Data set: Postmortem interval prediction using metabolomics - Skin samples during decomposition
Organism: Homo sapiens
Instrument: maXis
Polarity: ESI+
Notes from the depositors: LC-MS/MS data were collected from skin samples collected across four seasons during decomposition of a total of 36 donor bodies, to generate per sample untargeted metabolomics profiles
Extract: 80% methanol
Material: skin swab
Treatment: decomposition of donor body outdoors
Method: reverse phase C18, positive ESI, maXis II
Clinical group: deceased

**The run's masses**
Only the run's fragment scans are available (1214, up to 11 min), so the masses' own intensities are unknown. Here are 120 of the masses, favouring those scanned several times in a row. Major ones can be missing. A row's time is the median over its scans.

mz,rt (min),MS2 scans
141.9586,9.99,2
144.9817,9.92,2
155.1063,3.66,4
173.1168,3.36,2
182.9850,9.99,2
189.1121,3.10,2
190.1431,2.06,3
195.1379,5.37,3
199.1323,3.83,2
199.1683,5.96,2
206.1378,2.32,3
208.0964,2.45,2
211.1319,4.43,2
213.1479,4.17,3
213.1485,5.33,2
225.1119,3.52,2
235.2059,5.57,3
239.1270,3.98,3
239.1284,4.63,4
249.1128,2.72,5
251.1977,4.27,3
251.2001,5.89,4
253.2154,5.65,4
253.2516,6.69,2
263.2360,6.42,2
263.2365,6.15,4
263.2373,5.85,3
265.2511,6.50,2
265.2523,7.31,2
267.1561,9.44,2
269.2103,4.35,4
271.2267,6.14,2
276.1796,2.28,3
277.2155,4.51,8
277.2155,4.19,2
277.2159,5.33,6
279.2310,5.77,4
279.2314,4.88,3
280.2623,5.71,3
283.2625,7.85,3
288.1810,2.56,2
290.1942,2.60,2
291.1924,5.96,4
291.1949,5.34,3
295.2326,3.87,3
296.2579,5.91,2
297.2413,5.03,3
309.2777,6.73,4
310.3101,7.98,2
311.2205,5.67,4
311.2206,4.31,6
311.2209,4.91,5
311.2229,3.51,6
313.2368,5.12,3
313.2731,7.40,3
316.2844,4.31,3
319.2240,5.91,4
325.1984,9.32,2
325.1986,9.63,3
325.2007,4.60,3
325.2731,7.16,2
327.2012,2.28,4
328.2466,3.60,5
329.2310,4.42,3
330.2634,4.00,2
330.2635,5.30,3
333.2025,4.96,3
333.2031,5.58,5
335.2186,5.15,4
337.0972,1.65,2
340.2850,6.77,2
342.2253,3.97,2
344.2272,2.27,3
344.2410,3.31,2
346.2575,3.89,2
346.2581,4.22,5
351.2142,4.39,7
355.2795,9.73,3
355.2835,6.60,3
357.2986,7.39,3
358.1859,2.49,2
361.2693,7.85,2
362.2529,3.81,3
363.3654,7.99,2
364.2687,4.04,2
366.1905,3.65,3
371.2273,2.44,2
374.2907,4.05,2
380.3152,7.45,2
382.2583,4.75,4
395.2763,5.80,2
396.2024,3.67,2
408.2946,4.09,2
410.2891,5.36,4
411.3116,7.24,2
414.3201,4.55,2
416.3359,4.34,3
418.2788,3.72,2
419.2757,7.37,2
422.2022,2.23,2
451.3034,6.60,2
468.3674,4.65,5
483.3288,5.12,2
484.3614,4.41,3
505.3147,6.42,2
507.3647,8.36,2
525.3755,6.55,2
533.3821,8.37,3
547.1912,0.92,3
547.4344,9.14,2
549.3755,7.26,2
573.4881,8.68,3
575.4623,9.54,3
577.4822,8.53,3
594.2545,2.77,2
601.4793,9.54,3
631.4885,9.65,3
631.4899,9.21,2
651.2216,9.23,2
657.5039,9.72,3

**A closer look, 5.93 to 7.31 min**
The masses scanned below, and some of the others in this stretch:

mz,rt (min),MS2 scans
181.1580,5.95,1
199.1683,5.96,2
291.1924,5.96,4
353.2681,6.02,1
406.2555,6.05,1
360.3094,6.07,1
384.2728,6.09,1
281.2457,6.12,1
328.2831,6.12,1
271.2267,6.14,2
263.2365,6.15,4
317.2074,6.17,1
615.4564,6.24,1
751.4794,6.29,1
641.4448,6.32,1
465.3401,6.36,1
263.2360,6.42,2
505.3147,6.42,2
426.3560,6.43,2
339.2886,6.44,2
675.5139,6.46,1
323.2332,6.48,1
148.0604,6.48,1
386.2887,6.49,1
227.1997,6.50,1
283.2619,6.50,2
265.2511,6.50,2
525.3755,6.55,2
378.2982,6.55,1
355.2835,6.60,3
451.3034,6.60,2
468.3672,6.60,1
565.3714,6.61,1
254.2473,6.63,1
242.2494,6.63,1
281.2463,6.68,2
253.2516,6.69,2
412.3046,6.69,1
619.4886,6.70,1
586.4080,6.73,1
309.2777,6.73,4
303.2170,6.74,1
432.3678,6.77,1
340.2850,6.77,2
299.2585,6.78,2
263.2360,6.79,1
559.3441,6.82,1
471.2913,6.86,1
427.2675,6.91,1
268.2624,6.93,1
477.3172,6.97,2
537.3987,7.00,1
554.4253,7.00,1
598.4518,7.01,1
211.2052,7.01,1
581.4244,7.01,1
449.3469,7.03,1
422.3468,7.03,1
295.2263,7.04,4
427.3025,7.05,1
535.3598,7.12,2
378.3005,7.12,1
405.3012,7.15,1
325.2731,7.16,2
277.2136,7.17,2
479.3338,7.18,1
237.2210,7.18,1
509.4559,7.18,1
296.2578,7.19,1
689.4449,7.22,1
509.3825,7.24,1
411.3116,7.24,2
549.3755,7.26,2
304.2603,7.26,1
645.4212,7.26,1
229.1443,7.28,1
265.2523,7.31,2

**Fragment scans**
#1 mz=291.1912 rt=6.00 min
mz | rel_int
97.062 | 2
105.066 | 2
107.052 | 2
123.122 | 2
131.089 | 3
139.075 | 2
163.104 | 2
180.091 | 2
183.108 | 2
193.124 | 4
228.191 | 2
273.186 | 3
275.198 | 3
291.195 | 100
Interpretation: Composition C16H28NaO3+; not identified further. This ion alone may not settle the call.

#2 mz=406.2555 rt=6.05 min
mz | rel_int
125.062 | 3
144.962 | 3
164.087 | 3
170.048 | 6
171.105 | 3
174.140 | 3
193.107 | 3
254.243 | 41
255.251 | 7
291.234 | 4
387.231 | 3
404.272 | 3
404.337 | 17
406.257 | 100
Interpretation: Composition C21H37NNaO5+; not identified further. This ion alone may not settle the call.

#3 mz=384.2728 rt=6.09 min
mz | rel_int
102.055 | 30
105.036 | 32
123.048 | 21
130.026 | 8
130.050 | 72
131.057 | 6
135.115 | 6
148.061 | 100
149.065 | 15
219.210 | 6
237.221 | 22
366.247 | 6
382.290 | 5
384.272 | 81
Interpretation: A weak lead: FA 16:1 amide of glutamic acid, C21H37NO5, [M+H]+. Estimated probability 0.56.
Annotated peaks: 384.272 C21H38NO5+ precursor | 237.221 C16H29O+ | 219.210 C16H27+ | 148.061 C5H10NO4+ | 130.050 C5H8NO3+ | 102.055 C4H8NO2+

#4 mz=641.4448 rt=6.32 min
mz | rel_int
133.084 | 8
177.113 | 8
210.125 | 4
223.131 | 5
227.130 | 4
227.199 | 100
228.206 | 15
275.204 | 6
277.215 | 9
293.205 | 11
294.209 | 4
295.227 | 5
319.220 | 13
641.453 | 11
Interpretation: Likely CCCCCCCCCCCC(=O)OCCOCCOCCOCCOCCOCCOCCOCCOCCOCCO or a close isomer (C32H64O12, [M+H]+). Estimated probability 0.72. Class: Fatty Acyls. This scan alone may not settle the call.
Annotated peaks: 641.453 C32H65O12+ precursor | 295.227 C18H31O3+ | 277.215 C18H29O2+ | 227.199 C14H27O2+ | 223.131 C13H19O3+ | 177.113 C8H17O4+

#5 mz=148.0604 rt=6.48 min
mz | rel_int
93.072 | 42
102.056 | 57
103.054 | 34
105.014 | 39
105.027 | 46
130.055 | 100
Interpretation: Composition C5H10NO4+; not identified further. Some main peaks are unassigned, so the spectrum may be mixed.

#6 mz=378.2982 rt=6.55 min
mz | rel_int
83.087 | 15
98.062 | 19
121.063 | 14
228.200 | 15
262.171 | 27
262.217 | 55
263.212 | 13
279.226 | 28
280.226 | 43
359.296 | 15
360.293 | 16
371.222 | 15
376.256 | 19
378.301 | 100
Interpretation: Tentative composition C23H40NO3+.

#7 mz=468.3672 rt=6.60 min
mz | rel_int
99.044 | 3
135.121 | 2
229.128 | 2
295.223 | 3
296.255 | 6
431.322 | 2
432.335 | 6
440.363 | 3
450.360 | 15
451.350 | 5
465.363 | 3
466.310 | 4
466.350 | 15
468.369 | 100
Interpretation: Tentative composition C27H50NO5+.

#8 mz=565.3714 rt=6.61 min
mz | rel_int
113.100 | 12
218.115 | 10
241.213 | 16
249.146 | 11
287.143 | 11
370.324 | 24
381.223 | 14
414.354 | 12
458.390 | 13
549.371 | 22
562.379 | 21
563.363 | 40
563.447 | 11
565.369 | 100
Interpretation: No formula scored well. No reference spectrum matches.

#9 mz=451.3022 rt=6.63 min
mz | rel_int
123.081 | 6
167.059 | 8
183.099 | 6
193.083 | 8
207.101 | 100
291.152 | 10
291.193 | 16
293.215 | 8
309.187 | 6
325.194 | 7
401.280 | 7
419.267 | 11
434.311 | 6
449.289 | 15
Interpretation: No formula scored well. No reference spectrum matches.

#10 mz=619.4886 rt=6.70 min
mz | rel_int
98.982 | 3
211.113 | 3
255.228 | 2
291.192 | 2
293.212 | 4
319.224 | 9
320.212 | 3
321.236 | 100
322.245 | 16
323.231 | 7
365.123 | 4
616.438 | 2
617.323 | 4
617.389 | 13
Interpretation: Tentative composition C36H68NaO6+. This ion alone may not settle the call. Some main peaks are unassigned, so the spectrum may be mixed.

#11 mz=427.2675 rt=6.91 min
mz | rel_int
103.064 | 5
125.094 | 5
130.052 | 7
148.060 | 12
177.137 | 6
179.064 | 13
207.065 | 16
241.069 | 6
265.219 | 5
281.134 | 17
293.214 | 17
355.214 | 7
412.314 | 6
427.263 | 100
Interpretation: Losses from the precursor: C6H10O5 to 265.219. No formula scored well. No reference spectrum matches.

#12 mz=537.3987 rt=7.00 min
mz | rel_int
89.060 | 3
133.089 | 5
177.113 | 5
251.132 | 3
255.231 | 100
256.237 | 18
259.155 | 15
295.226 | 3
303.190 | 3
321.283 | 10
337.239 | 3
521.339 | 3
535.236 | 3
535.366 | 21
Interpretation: Tentative composition C28H57O9+. Estimated probability 0.60.
Annotated peaks: 259.155 C13H23O5+ | 255.231 C16H31O2+ | 177.113 C8H17O4+

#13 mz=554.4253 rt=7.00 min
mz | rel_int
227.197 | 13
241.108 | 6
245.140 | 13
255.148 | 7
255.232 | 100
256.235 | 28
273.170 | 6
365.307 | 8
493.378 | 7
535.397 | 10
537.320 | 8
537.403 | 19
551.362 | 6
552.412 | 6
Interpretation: [M+NH4]+ of C28H56O9; a weak lead is CCCCCCCCCCCCCC(=O)OCCOCCOCCOCCOCCOCCOCCO or something close to it. This scan alone may not settle the call. Estimated probability 0.67.
Annotated peaks: 537.403 C28H57O9+ | 493.378 C26H53O8+ | 273.170 C14H25O5+ | 255.232 C16H31O2+ | 245.140 C12H21O5+ | 241.108 C12H17O5+

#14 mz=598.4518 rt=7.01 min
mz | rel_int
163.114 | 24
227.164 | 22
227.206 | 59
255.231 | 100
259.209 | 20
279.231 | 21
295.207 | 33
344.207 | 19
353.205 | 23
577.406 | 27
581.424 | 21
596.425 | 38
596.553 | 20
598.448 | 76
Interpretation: Losses from the precursor: NH3 to 581.424. No formula scored well. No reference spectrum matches.

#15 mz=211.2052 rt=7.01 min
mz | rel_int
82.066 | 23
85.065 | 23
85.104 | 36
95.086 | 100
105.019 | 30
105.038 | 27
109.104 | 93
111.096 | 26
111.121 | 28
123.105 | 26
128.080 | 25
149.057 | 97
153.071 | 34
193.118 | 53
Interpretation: Tentative composition C14H27O+. Some main peaks are unassigned, so the spectrum may be mixed.

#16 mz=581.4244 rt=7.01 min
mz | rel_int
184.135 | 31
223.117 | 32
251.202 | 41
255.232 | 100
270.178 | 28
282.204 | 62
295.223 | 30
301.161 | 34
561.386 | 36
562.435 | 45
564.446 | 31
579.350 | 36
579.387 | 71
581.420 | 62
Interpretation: Composition C30H61O10+; not identified further. This scan alone may not settle the call. Some main peaks are unassigned, so the spectrum may be mixed.

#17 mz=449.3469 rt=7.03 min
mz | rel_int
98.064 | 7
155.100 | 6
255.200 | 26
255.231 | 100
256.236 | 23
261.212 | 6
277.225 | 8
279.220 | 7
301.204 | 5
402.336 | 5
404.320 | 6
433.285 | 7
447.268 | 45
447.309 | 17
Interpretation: Tentative composition C24H49O7+. This scan alone may not settle the call.

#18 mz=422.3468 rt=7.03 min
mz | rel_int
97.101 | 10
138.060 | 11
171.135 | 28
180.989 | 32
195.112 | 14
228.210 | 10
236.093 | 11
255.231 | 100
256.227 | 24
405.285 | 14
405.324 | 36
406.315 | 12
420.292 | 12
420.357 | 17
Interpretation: Losses from the precursor: NH3 to 405.324. Small ions: 97.101 C7H13+. No formula scored well. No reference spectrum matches.

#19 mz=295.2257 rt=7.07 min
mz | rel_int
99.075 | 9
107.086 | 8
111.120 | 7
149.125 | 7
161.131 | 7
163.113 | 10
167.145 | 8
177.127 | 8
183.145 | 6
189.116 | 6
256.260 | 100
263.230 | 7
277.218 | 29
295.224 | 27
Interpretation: Tentative composition C18H31O3+. Some main peaks are unassigned, so the spectrum may be mixed.

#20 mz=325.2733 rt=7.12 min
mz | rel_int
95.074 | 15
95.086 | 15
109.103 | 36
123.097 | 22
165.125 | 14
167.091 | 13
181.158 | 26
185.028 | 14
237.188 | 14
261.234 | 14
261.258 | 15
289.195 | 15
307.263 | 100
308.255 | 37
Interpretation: Tentative composition C20H37O3+.

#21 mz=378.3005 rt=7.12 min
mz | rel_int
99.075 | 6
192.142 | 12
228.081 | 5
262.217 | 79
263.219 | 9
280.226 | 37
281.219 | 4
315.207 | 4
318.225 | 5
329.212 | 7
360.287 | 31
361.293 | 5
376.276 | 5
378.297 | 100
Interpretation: Tentative composition C23H40NO3+. Estimated probability 0.61.
Annotated peaks: 378.297 C23H40NO3+ precursor | 360.287 C23H38NO2+ | 280.226 C17H30NO2+ | 262.217 C17H28NO+

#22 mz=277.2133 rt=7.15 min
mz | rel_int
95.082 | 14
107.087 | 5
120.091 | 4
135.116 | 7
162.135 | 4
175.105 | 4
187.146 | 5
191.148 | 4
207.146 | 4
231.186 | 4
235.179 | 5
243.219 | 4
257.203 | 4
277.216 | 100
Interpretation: Tentative composition C18H29O2+. This scan alone may not settle the call.

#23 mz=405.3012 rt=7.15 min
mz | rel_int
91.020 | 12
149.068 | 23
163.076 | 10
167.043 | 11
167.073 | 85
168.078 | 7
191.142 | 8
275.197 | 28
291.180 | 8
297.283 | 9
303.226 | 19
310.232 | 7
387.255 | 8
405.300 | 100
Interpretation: No formula scored well. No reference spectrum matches.

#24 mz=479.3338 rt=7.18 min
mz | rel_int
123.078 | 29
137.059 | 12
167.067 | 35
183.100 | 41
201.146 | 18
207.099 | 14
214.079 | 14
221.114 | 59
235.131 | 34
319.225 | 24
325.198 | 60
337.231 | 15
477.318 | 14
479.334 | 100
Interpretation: Likely formula C26H48O6 ([M+Na]+, ion C26H48NaO6+). This scan alone may not settle the call. Estimated probability 0.76.
Annotated peaks: 479.334 C26H48NaO6+ precursor | 319.225 C18H32NaO3+ | 221.114 C11H18NaO3+ | 207.099 C10H16NaO3+ | 167.067 C7H12NaO3+ | 123.078 C6H12NaO+

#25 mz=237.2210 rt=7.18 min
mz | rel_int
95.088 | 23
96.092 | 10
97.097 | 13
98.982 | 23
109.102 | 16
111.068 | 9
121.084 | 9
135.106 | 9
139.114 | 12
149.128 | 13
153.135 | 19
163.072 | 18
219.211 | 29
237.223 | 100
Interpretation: Tentative composition C16H29O+.

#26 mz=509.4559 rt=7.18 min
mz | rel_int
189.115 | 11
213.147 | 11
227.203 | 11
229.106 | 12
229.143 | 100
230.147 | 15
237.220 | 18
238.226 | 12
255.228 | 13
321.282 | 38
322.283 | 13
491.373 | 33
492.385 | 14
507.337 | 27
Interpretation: Tentative composition C32H61O4+. Some main peaks are unassigned, so the spectrum may be mixed.

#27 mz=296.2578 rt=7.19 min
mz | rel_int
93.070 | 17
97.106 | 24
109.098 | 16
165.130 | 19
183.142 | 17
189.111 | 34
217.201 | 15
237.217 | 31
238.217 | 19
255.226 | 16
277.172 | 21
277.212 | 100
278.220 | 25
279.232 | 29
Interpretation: Tentative composition C18H34NO2+. Some main peaks are unassigned, so the spectrum may be mixed.

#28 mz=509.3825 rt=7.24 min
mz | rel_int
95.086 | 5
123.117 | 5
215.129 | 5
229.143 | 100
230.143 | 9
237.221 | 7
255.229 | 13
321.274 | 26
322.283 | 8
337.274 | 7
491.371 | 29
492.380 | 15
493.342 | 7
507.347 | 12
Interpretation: Likely formula C30H52O6 ([M+H]+, ion C30H53O6+). Estimated probability 0.90. Class: Fatty Acyls.
Annotated peaks: 491.371 C30H51O5+ | 337.274 C21H37O3+ | 255.229 C16H31O2+ | 237.221 C16H29O+ | 229.143 C12H21O4+ | 215.129 C11H19O4+ | 123.117 C9H15+ | 95.086 C7H11+

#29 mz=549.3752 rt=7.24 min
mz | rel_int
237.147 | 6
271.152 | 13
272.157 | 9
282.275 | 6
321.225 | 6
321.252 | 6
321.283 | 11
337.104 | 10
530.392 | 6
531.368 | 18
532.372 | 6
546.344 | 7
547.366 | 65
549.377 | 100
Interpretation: Losses from the precursor: H2O to 531.368. No formula scored well. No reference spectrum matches.

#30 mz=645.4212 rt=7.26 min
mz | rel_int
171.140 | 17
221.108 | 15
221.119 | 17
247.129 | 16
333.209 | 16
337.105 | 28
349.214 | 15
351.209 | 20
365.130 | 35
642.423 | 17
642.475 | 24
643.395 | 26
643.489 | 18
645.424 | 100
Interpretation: Tentative composition C32H62NaO11+. This ion alone may not settle the call.

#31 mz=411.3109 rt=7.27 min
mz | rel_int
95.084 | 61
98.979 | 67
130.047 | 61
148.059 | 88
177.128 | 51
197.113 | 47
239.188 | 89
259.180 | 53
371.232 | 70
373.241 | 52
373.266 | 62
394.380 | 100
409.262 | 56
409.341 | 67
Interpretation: Tentative composition C24H43O5+. This scan alone may not settle the call. Some main peaks are unassigned, so the spectrum may be mixed.

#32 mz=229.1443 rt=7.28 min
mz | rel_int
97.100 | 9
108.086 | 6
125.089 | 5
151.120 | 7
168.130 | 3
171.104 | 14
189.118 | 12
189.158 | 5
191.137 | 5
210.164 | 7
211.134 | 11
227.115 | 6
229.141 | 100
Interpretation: Losses from the precursor: H2O to 211.134. Small ions: 97.100 C7H13+. No formula scored well. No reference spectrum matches.

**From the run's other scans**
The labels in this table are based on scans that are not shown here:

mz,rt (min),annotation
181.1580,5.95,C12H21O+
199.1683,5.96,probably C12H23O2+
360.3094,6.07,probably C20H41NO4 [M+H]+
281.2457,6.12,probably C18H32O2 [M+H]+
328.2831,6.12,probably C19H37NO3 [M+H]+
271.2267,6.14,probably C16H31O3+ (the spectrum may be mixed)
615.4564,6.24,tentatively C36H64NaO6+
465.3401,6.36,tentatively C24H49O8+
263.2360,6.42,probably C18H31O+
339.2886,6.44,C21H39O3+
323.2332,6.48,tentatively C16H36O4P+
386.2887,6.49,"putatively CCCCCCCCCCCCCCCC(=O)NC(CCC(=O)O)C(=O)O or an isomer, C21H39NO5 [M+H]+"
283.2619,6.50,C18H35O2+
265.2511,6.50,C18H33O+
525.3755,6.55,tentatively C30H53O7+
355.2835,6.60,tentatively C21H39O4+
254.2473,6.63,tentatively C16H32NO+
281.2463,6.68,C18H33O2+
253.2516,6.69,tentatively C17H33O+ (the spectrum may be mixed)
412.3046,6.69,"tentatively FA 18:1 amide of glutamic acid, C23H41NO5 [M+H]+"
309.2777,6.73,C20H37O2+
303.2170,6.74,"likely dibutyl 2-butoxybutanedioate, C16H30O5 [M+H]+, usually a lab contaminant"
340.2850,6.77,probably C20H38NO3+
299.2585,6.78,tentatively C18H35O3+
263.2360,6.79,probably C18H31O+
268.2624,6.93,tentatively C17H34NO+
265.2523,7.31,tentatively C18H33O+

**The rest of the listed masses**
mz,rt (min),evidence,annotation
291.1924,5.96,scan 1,probably C16H28NaO3+
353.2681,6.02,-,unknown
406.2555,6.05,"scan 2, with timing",probably [M+Na]+ of the molecule that gives 384.2728 (tentatively FA 16:1 amide of glutamic acid)
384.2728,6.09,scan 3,"tentatively FA 16:1 amide of glutamic acid, C21H37NO5 [M+H]+"
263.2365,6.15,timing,probably [M+H-H2O]+ of the molecule that gives 281.2457 (C18H32O2)
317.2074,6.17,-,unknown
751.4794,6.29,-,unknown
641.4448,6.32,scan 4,"likely CCCCCCCCCCCC(=O)OCCOCCOCCOCCOCCOCCOCCOCCOCCOCCO or an isomer, C32H64O12 [M+H]+, usually a lab contaminant"
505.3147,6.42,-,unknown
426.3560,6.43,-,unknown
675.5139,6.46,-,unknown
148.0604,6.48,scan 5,probably C5H10NO4+ (the spectrum may be mixed)
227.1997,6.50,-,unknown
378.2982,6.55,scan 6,tentatively C23H40NO3+
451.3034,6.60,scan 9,unknown
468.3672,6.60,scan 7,tentatively C27H50NO5+
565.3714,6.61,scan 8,unknown
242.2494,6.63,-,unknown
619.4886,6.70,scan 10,tentatively C36H68NaO6+ (the spectrum may be mixed)
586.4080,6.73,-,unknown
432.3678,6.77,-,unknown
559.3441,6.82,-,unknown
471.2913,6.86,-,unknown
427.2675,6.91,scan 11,unknown
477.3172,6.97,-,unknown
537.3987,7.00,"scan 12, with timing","probably [M+H]+ of the molecule that gives 554.4253 (tentatively CCCCCCCCCCCCCC(=O)OCCOCCOCCOCCOCCOCCOCCO or an isomer), usually a lab contaminant"
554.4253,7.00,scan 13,"tentatively CCCCCCCCCCCCCC(=O)OCCOCCOCCOCCOCCOCCOCCO or an isomer, C28H56O9 [M+NH4]+, usually a lab contaminant"
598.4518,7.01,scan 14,unknown
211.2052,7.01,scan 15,tentatively C14H27O+ (the spectrum may be mixed)
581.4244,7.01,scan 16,probably C30H61O10+ (the spectrum may be mixed)
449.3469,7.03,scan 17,tentatively C24H49O7+
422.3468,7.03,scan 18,unknown
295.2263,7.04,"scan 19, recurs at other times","tentatively C18H31O3+ (the spectrum may be mixed) (perhaps background, or a peak's tail)"
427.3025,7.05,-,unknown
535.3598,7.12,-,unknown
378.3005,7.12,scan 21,tentatively C23H40NO3+
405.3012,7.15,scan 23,unknown
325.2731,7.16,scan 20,tentatively C20H37O3+
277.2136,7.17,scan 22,tentatively C18H29O2+
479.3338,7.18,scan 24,probably C26H48O6 [M+Na]+
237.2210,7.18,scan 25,tentatively C16H29O+
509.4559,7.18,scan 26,tentatively C32H61O4+ (the spectrum may be mixed)
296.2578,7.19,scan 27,tentatively C18H34NO2+ (the spectrum may be mixed)
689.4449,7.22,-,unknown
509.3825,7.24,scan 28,probably C30H52O6 [M+H]+
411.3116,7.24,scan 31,tentatively C24H43O5+ (the spectrum may be mixed)
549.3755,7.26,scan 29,unknown
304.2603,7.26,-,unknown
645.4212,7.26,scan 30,tentatively C32H62NaO11+
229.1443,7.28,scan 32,unknown

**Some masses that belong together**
- At 6.09 min, 2 masses probably come from one molecule, tentatively FA 16:1 amide of glutamic acid (C21H37NO5): 384.2728 [M+H]+ and 406.2555 [M+Na]+.
- At 6.12 min, 2 masses probably come from one molecule, C18H32O2: 281.2457 [M+H]+ and 263.2365 [M+H-H2O]+.
- At 7.00 min, 2 masses probably come from one molecule, tentatively CCCCCCCCCCCCCC(=O)OCCOCCOCCOCCOCCOCCOCCO or an isomer (C28H56O9), usually a lab contaminant: 554.4253 [M+NH4]+ and 537.3987 [M+H]+.